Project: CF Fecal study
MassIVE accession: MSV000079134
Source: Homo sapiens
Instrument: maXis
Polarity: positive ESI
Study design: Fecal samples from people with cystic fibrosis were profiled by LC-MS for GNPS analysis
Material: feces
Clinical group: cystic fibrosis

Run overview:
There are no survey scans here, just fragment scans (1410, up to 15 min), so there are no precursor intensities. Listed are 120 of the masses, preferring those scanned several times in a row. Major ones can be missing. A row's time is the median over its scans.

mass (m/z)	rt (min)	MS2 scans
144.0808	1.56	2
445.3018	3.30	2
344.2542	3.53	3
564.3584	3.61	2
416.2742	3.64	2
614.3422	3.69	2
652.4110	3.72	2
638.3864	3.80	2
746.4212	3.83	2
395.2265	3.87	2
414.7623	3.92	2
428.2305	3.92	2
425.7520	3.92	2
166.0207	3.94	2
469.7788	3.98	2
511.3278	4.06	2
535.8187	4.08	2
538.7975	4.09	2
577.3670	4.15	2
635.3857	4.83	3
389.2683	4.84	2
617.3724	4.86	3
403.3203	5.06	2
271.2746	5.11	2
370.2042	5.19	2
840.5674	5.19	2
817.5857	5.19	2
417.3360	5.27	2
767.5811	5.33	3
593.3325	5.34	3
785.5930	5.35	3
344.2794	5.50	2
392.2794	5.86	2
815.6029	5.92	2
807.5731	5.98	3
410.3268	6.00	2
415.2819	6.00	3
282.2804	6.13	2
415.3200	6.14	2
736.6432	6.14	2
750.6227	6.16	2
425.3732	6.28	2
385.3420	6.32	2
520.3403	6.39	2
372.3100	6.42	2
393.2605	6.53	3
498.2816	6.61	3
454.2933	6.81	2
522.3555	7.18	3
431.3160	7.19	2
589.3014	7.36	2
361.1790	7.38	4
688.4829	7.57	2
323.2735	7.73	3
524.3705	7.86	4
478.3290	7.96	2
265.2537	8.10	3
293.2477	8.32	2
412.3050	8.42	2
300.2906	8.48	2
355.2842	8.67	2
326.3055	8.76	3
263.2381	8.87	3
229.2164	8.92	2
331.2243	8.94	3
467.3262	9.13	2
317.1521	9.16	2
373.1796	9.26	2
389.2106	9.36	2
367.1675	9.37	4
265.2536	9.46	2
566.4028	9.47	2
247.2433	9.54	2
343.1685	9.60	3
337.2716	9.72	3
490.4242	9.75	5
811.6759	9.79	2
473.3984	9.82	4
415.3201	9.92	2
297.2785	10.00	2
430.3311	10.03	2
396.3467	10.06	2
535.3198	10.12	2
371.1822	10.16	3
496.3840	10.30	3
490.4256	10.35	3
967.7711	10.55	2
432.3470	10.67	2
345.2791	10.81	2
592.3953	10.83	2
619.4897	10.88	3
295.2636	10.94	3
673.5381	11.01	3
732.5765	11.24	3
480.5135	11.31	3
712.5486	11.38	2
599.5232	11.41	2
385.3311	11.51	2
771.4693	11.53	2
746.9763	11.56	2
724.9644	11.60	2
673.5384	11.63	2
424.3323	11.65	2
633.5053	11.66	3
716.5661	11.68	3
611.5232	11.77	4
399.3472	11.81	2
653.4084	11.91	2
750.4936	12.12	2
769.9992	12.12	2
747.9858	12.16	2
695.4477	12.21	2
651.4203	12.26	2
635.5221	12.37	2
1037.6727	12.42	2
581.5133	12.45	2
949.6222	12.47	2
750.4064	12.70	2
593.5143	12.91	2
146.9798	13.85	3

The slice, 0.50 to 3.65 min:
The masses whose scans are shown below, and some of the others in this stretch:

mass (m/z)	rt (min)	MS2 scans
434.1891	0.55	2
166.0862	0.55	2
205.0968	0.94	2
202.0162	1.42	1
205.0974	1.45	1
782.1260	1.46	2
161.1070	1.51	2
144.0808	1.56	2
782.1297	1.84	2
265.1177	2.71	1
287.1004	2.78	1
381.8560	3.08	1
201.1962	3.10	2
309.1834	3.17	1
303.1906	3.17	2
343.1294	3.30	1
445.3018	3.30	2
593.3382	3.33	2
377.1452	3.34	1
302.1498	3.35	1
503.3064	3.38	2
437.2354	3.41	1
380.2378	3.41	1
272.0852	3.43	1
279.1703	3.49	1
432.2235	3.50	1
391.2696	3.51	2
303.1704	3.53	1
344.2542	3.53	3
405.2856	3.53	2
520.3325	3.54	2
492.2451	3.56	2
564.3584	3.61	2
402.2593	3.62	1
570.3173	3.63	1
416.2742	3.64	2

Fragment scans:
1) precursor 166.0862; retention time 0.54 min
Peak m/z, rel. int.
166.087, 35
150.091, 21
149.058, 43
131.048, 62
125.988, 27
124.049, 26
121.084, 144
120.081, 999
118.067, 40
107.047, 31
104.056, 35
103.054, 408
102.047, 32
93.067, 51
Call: Tentative composition C9H12NO2+. This spectrum alone may not be enough to confirm it. Confidence 0.71.
Peak formulas, by exact mass:
  103.054 C8H7+ loss of CH5NO2
  120.081 C8H10N+ loss of CH2O2
  166.087 precursor
Candidates for C9H11NO2 [M+H]+, with the chance of each:
  Phenylalanine, NC(Cc1ccccc1)C(=O)O 0.19
  not listed 0.81

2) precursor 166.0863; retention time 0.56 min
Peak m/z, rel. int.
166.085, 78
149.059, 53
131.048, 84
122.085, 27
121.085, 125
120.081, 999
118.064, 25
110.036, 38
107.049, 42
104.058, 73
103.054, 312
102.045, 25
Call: C9H11NO2, seen as [M+H]+; assigned to Phenylalanine, NC(Cc1ccccc1)C(=O)O. Confidence 0.92. Likely class: Carboxylic acids and derivatives.
Peak formulas, by exact mass:
  103.054 C8H7+ loss of CH5NO2
  107.049 C7H7O+ loss of C2H5NO
  120.081 C8H10N+ phenylalanine immonium
  131.048 C9H7O+ loss of H2O + NH3
  149.059 C9H9O2+ loss of NH3
  166.085 precursor
Candidates for C9H11NO2 [M+H]+, with the chance of each:
  Phenylalanine, NC(Cc1ccccc1)C(=O)O 0.92
  not listed 0.08

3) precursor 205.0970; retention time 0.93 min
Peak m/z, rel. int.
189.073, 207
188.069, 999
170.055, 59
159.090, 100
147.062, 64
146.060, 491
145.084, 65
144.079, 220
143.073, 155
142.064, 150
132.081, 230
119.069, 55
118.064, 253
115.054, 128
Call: [M+H]+, C11H12N2O2, NC(Cc1c[nH]c2ccccc12)C(=O)O, Tryptophan [level 2]. (Organoheterocyclic compounds / Indoles and derivatives).
Peak formulas, by exact mass:
  115.054 C9H7+ loss of C2H6N2O2
  132.081 C9H10N+ (*Cc1c[nH]c2ccccc12)
  142.064 C10H8N+ loss of CH5NO2
  143.073 C10H9N+•
  146.060 C9H8NO+ loss of C2H5NO
  188.069 C11H10NO2+ loss of NH3

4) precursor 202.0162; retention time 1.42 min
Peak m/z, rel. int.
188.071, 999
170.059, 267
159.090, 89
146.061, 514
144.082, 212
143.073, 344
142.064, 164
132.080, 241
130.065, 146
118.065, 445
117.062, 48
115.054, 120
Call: Formula: undetermined. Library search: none.

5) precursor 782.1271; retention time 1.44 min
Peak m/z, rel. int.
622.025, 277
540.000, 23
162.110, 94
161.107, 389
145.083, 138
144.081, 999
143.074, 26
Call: Fragments with one fitting formula: 161.107 C10H13N2+, 144.081 C10H10N+. Formula: undetermined. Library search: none.

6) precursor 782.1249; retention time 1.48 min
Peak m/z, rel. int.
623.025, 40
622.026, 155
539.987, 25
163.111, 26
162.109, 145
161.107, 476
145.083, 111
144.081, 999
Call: Fragments with one fitting formula: 161.107 C10H13N2+, 144.081 C10H10N+. Formula: undetermined. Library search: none.

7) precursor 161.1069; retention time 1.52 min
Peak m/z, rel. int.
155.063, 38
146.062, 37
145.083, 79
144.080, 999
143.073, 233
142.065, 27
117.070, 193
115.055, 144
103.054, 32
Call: Likely Tryptamine, NCCc1c[nH]c2ccccc12 (C10H12N2, [M+H]+). Confidence 0.83. Likely class: Indoles and derivatives.
Peak formulas, by exact mass:
  115.055 C9H7+ loss of CH6N2
  117.070 C9H9+ loss of CH4N2
  143.073 C10H9N+•
  144.080 C10H10N+ loss of NH3
Candidates for C10H12N2 [M+H]+, with the chance of each:
  Tryptamine, NCCc1c[nH]c2ccccc12 0.83
  not listed 0.17

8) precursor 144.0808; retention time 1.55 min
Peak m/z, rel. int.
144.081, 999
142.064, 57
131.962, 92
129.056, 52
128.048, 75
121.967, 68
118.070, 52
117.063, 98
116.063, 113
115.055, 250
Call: Comes out with scan 7, and together they fit one molecule, C10H12N2, as [M+H]+ there and [M+H-NH3]+ here. So this ion is probably C10H10N+.

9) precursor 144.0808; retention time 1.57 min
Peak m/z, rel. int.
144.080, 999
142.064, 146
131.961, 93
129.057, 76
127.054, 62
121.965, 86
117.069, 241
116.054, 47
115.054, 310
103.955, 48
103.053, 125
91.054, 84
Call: Elutes with scan 7, and together they fit one molecule, C10H12N2, as [M+H]+ there and [M+H-NH3]+ here. The ion is then C10H10N+.
Peak formulas, by exact mass:
  91.054 C7H7+ loss of C3H3N
  115.054 C9H7+ loss of CH3N
  117.069 C9H9+ loss of HCN
  127.054 C10H7+ loss of NH3
  129.057 C9H7N+•
  144.080 precursor

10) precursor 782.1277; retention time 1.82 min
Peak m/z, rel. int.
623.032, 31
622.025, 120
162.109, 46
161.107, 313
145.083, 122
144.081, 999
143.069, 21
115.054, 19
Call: Fragments with one fitting formula: 161.107 C10H13N2+, 144.081 C10H10N+. Formula: undetermined. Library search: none.

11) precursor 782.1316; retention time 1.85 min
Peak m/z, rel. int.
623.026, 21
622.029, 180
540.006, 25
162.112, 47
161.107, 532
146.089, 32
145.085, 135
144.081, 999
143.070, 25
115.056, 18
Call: Fragments with one fitting formula: 161.107 C10H13N2+, 144.081 C10H10N+. Formula: undetermined. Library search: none.

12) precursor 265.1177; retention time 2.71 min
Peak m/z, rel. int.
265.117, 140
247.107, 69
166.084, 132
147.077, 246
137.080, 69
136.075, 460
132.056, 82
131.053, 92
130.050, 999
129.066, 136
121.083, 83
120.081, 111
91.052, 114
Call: Tentative: Phenylacetylglutamine (C13H16N2O4, [M+H]+), c1ccc(CC(=O)NC(CCC(N)=O)C(=O)O)cc1, or a close isomer. (Carboxylic acids and derivatives).
Peak formulas, by exact mass:
  129.066 C5H9N2O2+
  130.050 C5H8NO3+
  136.075 C8H10NO+
  147.077 C5H11N2O3+
  247.107 C13H15N2O3+ loss of H2O
  265.117 precursor

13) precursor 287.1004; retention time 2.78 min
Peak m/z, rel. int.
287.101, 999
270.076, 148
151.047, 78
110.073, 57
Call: Elutes with scan 12, and together they fit one molecule, C13H16N2O4, as [M+H]+ there and [M+Na]+ here. So this ion is probably C13H16N2NaO4+.

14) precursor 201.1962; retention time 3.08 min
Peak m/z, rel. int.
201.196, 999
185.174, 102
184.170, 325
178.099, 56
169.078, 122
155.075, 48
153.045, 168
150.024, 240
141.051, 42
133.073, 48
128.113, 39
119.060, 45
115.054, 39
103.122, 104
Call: Tentative composition C11H25N2O+.

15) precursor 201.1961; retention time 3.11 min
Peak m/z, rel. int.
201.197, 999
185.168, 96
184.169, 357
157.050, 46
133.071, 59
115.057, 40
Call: C11H25N2O+; most likely C11H24N2O as [M+H]+. No structure assigned. Confidence 0.94.
Peak formulas, by exact mass:
  184.169 C11H22NO+ loss of NH3
  201.197 precursor
Candidates for C11H24N2O [M+H]+, with the chance of each:
  N-(3-aminopropyl)octanamide, CCCCCCCC(=O)NCCCN 0.09
  putrescine-C7:0, CCCCCCC(=O)NCCCCN (in silico) 0.09
  not listed 0.82

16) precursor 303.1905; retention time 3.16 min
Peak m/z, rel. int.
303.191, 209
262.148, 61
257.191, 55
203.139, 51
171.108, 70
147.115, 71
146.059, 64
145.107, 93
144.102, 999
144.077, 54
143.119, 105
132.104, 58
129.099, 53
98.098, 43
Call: C14H27N2O5+; most likely C14H26N2O5 as [M+H]+. No structure assigned. This scan alone may not settle the call. Confidence 0.72.
Peak formulas, by exact mass:
  144.102 C7H14NO2+
  203.139 C9H19N2O3+
  303.191 precursor

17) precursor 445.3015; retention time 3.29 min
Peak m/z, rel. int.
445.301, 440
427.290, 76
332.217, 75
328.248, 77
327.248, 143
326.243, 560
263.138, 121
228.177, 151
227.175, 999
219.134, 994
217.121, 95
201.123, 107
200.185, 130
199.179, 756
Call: C21H41N4O6+; most likely C21H40N4O6 as [M+H]+. No structure assigned. Confidence 0.98.
Peak formulas, by exact mass:
  199.179 C11H23N2O+
  201.123 C9H17N2O3+
  217.121 C14H17O2+
  219.134 C9H19N2O4+
  227.175 C12H23N2O2+
  326.243 C17H32N3O3+
  332.217 C15H30N3O5+
  427.290 C21H39N4O5+ loss of H2O
  445.301 precursor
Candidates for C21H40N4O6 [M+H]+, with the chance of each:
  CCC(C)C(NC(=O)C(N)CC(C)C)C(=O)NC(C(=O)NC(C(=O)O)C(C)O)C(C)C (in silico) 0.09
  CCC(C)C(N)C(=O)NC(CC(C)C)C(=O)NC(C(=O)NC(C(=O)O)C(C)O)C(C)C (in silico) 0.03
  CCC(C)C(N)C(=O)NC(C(=O)NC(C(=O)NC(C(=O)O)C(C)O)C(C)C)C(C)CC (in silico) 0.03
  not listed 0.85

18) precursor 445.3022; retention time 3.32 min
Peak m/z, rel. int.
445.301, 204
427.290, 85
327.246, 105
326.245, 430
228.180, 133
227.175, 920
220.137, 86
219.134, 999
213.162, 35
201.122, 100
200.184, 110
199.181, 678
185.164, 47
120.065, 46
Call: C21H41N4O6+; most likely C21H40N4O6 as [M+H]+. No structure assigned. Confidence 0.99.
Peak formulas, by exact mass:
  120.065 C4H10NO3+
  185.164 C10H21N2O+
  199.181 C11H23N2O+
  219.134 C9H19N2O4+
  227.175 C12H23N2O2+
  326.245 C17H32N3O3+
  427.290 C21H39N4O5+ loss of H2O
  445.301 precursor
Candidates for C21H40N4O6 [M+H]+, with the chance of each:
  CCC(C)C(NC(=O)C(N)CC(C)C)C(=O)NC(C(=O)NC(C(=O)O)C(C)O)C(C)C (in silico) 0.09
  CCC(C)C(N)C(=O)NC(CC(C)C)C(=O)NC(C(=O)NC(C(=O)O)C(C)O)C(C)C (in silico) 0.03
  CCC(C)C(N)C(=O)NC(C(=O)NC(C(=O)NC(C(=O)O)C(C)O)C(C)C)C(C)CC (in silico) 0.03
  not listed 0.85

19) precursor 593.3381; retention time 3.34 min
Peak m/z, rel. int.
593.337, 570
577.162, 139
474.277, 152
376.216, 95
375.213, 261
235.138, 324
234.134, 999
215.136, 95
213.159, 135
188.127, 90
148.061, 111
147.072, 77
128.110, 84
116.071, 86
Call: Fragments with one fitting formula: 116.071 C5H10NO2+. Formula: undetermined. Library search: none.

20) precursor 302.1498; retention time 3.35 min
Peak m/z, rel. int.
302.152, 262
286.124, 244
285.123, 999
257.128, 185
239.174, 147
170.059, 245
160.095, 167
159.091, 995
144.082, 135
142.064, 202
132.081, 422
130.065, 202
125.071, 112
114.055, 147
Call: [M+H]+ of C16H19N3O3. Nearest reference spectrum trp-pro, NC(Cc1c[nH]c2ccccc12)C(=O)N1CCCC1C(=O)O; the fit is partial, so an isomer is as likely. Belongs to Carboxylic acids and derivatives.
Peak formulas, by exact mass:
  132.081 C9H10N+
  159.091 C10H11N2+
  257.128 C15H17N2O2+ loss of CH3NO
  285.123 C16H17N2O3+ loss of NH3
  302.152 precursor

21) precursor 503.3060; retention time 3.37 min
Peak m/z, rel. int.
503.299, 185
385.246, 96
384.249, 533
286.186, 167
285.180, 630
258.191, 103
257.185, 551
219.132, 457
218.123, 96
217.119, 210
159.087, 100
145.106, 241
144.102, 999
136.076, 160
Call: Tentative composition C23H43N4O8+. Confidence 0.52.
Peak formulas, by exact mass:
  136.076 C8H10NO+
  144.102 C7H14NO2+
  159.087 C5H11N4O2+
  217.119 C9H17N2O4+
  257.185 C13H25N2O3+
  285.180 C14H25N2O4+
  384.249 C19H34N3O5+

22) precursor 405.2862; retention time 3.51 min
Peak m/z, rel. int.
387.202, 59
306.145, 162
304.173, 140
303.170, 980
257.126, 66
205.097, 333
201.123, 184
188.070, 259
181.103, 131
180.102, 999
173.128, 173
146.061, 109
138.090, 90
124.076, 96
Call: Fragments with one fitting formula: 124.076 C7H10NO+. Ranked ion formulas (unconfirmed): C22H37N4O3+, score 0.30. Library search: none.

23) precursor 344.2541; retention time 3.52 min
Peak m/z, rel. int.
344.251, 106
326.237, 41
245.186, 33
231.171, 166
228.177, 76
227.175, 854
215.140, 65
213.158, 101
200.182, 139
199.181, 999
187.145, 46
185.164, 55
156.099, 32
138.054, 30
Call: C17H34N3O4+; most likely C17H33N3O4 as [M+H]+. No structure assigned. Confidence 0.96.
Peak formulas, by exact mass:
  185.164 C10H21N2O+
  187.145 C9H19N2O2+
  199.181 C11H23N2O+
  213.158 C11H21N2O2+
  227.175 C12H23N2O2+
  231.171 C11H23N2O3+
  344.251 precursor
Candidates for C17H33N3O4 [M+H]+, with the chance of each:
  Leu-Leu-Val, CC(C)CC(N)C(=O)NC(CC(C)C)C(=O)NC(C(=O)O)C(C)C 0.05
  Ile-Ile-Val, CCC(C)C(N)C(=O)NC(C(=O)NC(C(=O)O)C(C)C)C(C)CC 0.05
  Ile-Leu-Val, CCC(C)C(N)C(=O)NC(CC(C)C)C(=O)NC(C(=O)O)C(C)C 0.04
  Leu-Ile-Val, CCC(C)C(NC(=O)C(N)CC(C)C)C(=O)NC(C(=O)O)C(C)C 0.03
  not listed 0.83

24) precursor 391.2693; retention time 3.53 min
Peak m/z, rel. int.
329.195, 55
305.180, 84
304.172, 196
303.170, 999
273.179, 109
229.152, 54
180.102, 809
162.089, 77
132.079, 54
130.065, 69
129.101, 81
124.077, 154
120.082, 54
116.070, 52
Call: Fragments with one fitting formula: 130.065 C9H8N+, 116.070 C5H10NO2+. Formula: undetermined. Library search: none.

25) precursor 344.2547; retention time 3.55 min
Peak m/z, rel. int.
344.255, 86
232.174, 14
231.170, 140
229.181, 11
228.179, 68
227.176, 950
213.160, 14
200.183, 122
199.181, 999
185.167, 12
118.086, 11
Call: C17H34N3O4+; most likely C17H33N3O4 as [M+H]+. No structure assigned. Confidence 0.99.
Peak formulas, by exact mass:
  199.181 C11H23N2O+
  227.176 C12H23N2O2+
  231.170 C11H23N2O3+
  344.255 precursor
Candidates for C17H33N3O4 [M+H]+, with the chance of each:
  Leu-Leu-Val, CC(C)CC(N)C(=O)NC(CC(C)C)C(=O)NC(C(=O)O)C(C)C 0.05
  Ile-Ile-Val, CCC(C)C(N)C(=O)NC(C(=O)NC(C(=O)O)C(C)C)C(C)CC 0.05
  Ile-Leu-Val, CCC(C)C(N)C(=O)NC(CC(C)C)C(=O)NC(C(=O)O)C(C)C 0.04
  Leu-Ile-Val, CCC(C)C(NC(=O)C(N)CC(C)C)C(=O)NC(C(=O)O)C(C)C 0.03
  not listed 0.83

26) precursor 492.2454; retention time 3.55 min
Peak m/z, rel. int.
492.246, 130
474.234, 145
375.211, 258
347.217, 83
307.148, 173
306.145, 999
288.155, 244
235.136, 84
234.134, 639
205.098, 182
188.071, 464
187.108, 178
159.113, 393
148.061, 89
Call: C23H34N5O7+; most likely C23H33N5O7 as [M+H]+. No structure assigned. Confidence 0.99.
Peak formulas, by exact mass:
  159.113 C7H15N2O2+
  187.108 C8H15N2O3+
  188.071 C11H10NO2+
  205.098 C11H13N2O2+
  288.155 C12H22N3O5+
  306.145 C15H20N3O4+
  375.211 C17H31N2O7+
  474.234 C23H32N5O6+ loss of H2O
  492.246 precursor
Candidates for C23H33N5O7 [M+H]+, with the chance of each:
  CC(C)C(NC(=O)C(N)CO)C(=O)NC(C(=O)NC(Cc1c[nH]c2ccccc12)C(=O)O)C(C)O (in silico) 0.13
  CC(C)C(NC(=O)C(N)CO)C(=O)NC(CCO)C(=O)NC(Cc1c[nH]c2ccccc12)C(=O)O (in silico) 0.04
  not listed 0.83

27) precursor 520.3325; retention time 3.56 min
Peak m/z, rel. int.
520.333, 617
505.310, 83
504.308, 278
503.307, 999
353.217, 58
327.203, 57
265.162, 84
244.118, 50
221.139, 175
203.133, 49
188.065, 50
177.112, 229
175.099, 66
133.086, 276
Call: Ion formula C22H50NO12+; adduct and structure open. Another ion of the same compound would help confirm this. Confidence 0.94.
Peak formulas, by exact mass:
  133.086 C6H13O3+
  177.112 C8H17O4+
  221.139 C10H21O5+
  244.118 C11H18NO5+
  503.307 C22H47O12+ loss of NH3
  520.333 precursor

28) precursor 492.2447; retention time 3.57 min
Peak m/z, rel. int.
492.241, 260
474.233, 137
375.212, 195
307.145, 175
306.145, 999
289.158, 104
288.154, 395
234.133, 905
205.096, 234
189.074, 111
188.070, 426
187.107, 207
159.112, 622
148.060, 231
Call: C23H34N5O7+; most likely C23H33N5O7 as [M+H]+. No structure assigned. Confidence 0.98.
Peak formulas, by exact mass:
  148.060 C5H10NO4+
  159.112 C7H15N2O2+
  187.107 C8H15N2O3+
  188.070 C11H10NO2+
  205.096 C11H13N2O2+
  234.133 C10H20NO5+
  288.154 C12H22N3O5+
  306.145 C15H20N3O4+
  375.212 C17H31N2O7+
  474.233 C23H32N5O6+ loss of H2O
  492.241 precursor
Candidates for C23H33N5O7 [M+H]+, with the chance of each:
  CC(C)C(NC(=O)C(N)CO)C(=O)NC(C(=O)NC(Cc1c[nH]c2ccccc12)C(=O)O)C(C)O (in silico) 0.13
  CC(C)C(NC(=O)C(N)CO)C(=O)NC(CCO)C(=O)NC(Cc1c[nH]c2ccccc12)C(=O)O (in silico) 0.04
  not listed 0.83

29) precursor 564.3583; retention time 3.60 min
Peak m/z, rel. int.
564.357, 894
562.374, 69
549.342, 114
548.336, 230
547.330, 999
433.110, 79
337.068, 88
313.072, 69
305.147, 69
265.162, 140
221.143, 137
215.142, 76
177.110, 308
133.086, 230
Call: Tentative composition C24H54NO13+. Another ion of the same compound would help confirm this. Confidence 0.80.
Peak formulas, by exact mass:
  133.086 C6H13O3+
  215.142 C15H19O+
  547.330 C24H51O13+ loss of NH3
  564.357 precursor

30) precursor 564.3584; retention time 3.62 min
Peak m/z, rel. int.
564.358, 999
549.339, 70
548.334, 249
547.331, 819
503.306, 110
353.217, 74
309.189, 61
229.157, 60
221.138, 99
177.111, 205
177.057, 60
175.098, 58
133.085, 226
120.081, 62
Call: Likely dodecaethylene glycol, OCCOCCOCCOCCOCCOCCOCCOCCOCCOCCOCCOCCO (C24H50O13, [M+NH4]+). Confidence 0.77. Likely class: Organooxygen compounds.
Peak formulas, by exact mass:
  133.085 C6H13O3+ (*CCOCCOCCO)
  177.111 C8H17O4+ (*CCOCCOCCOCCO)
  221.138 C10H21O5+ (*CCOCCOCCOCCOCCO)
  309.189 C14H29O7+ (*CCOCCOCCOCCOCCOCCOCCO)
  503.306 C22H47O12+ (*OCCOCCOCCOCCOCCOCCOCCOCCOCCOCCOCCO)
  547.331 C24H51O13+ loss of NH3
  564.358 precursor
Candidates for C24H50O13 [M+NH4]+, with the chance of each:
  dodecaethylene glycol, OCCOCCOCCOCCOCCOCCOCCOCCOCCOCCOCCOCCO 0.77
  not listed 0.23

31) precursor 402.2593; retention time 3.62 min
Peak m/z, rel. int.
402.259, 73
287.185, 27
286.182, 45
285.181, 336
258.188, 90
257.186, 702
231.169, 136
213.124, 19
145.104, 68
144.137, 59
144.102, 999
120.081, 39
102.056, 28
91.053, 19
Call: C19H36N3O6+; most likely C19H35N3O6 as [M+H]+. No structure assigned. Confidence 0.96.
Peak formulas, by exact mass:
  144.102 C7H14NO2+
  231.169 C11H23N2O3+
  257.186 C13H25N2O3+
  285.181 C14H25N2O4+
  402.259 precursor

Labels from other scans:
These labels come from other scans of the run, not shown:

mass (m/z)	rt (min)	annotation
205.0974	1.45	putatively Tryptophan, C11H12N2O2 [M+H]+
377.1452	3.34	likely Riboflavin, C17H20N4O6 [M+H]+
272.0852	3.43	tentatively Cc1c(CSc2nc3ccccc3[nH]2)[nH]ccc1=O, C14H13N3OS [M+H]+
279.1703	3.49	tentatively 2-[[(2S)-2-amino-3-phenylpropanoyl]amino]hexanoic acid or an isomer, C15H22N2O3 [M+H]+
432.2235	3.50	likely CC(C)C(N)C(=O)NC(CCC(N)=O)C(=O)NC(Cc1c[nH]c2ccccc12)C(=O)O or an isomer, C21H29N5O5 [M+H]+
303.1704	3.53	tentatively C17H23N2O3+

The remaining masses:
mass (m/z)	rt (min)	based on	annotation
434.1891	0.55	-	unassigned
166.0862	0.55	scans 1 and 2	Phenylalanine, C9H11NO2 [M+H]+
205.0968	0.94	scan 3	putatively Tryptophan, C11H12N2O2 [M+H]+
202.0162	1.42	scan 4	unassigned
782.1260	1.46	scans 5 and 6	unassigned
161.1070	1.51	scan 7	likely Tryptamine, C10H12N2 [M+H]+
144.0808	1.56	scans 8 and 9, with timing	probably [M+H-NH3]+ of the molecule that gives 161.1070 (likely Tryptamine)
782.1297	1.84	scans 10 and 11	unassigned
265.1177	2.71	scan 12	tentatively Phenylacetylglutamine or an isomer, C13H16N2O4 [M+H]+
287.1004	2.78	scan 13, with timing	probably [M+Na]+ of the molecule that gives 265.1177 (tentatively Phenylacetylglutamine or an isomer)
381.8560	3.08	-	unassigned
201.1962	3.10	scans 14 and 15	probably C11H24N2O [M+H]+
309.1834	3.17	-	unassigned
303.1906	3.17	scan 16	probably C14H26N2O5 [M+H]+
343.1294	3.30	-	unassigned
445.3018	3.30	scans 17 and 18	probably C21H40N4O6 [M+H]+
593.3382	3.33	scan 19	unassigned
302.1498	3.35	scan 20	tentatively trp-pro or an isomer, C16H19N3O3 [M+H]+
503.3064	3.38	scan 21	tentatively C23H43N4O8+
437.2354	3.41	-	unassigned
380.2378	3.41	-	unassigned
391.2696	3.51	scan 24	unassigned
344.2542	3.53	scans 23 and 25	probably C17H33N3O4 [M+H]+
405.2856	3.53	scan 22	unassigned
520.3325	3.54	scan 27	probably C22H50NO12+
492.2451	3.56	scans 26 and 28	probably C23H33N5O7 [M+H]+
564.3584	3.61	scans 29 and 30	likely dodecaethylene glycol, C24H50O13 [M+NH4]+, usually a lab contaminant
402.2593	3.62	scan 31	probably C19H35N3O6 [M+H]+
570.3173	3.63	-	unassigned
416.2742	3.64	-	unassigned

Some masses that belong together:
- At 1.51 min, 2 masses probably come from one molecule, likely Tryptamine (C10H12N2): 161.1070 [M+H]+ and 144.0808 [M+H-NH3]+.
- At 2.71 min, 2 masses probably come from one molecule, tentatively Phenylacetylglutamine or an isomer (C13H16N2O4): 265.1177 [M+H]+ and 287.1004 [M+Na]+.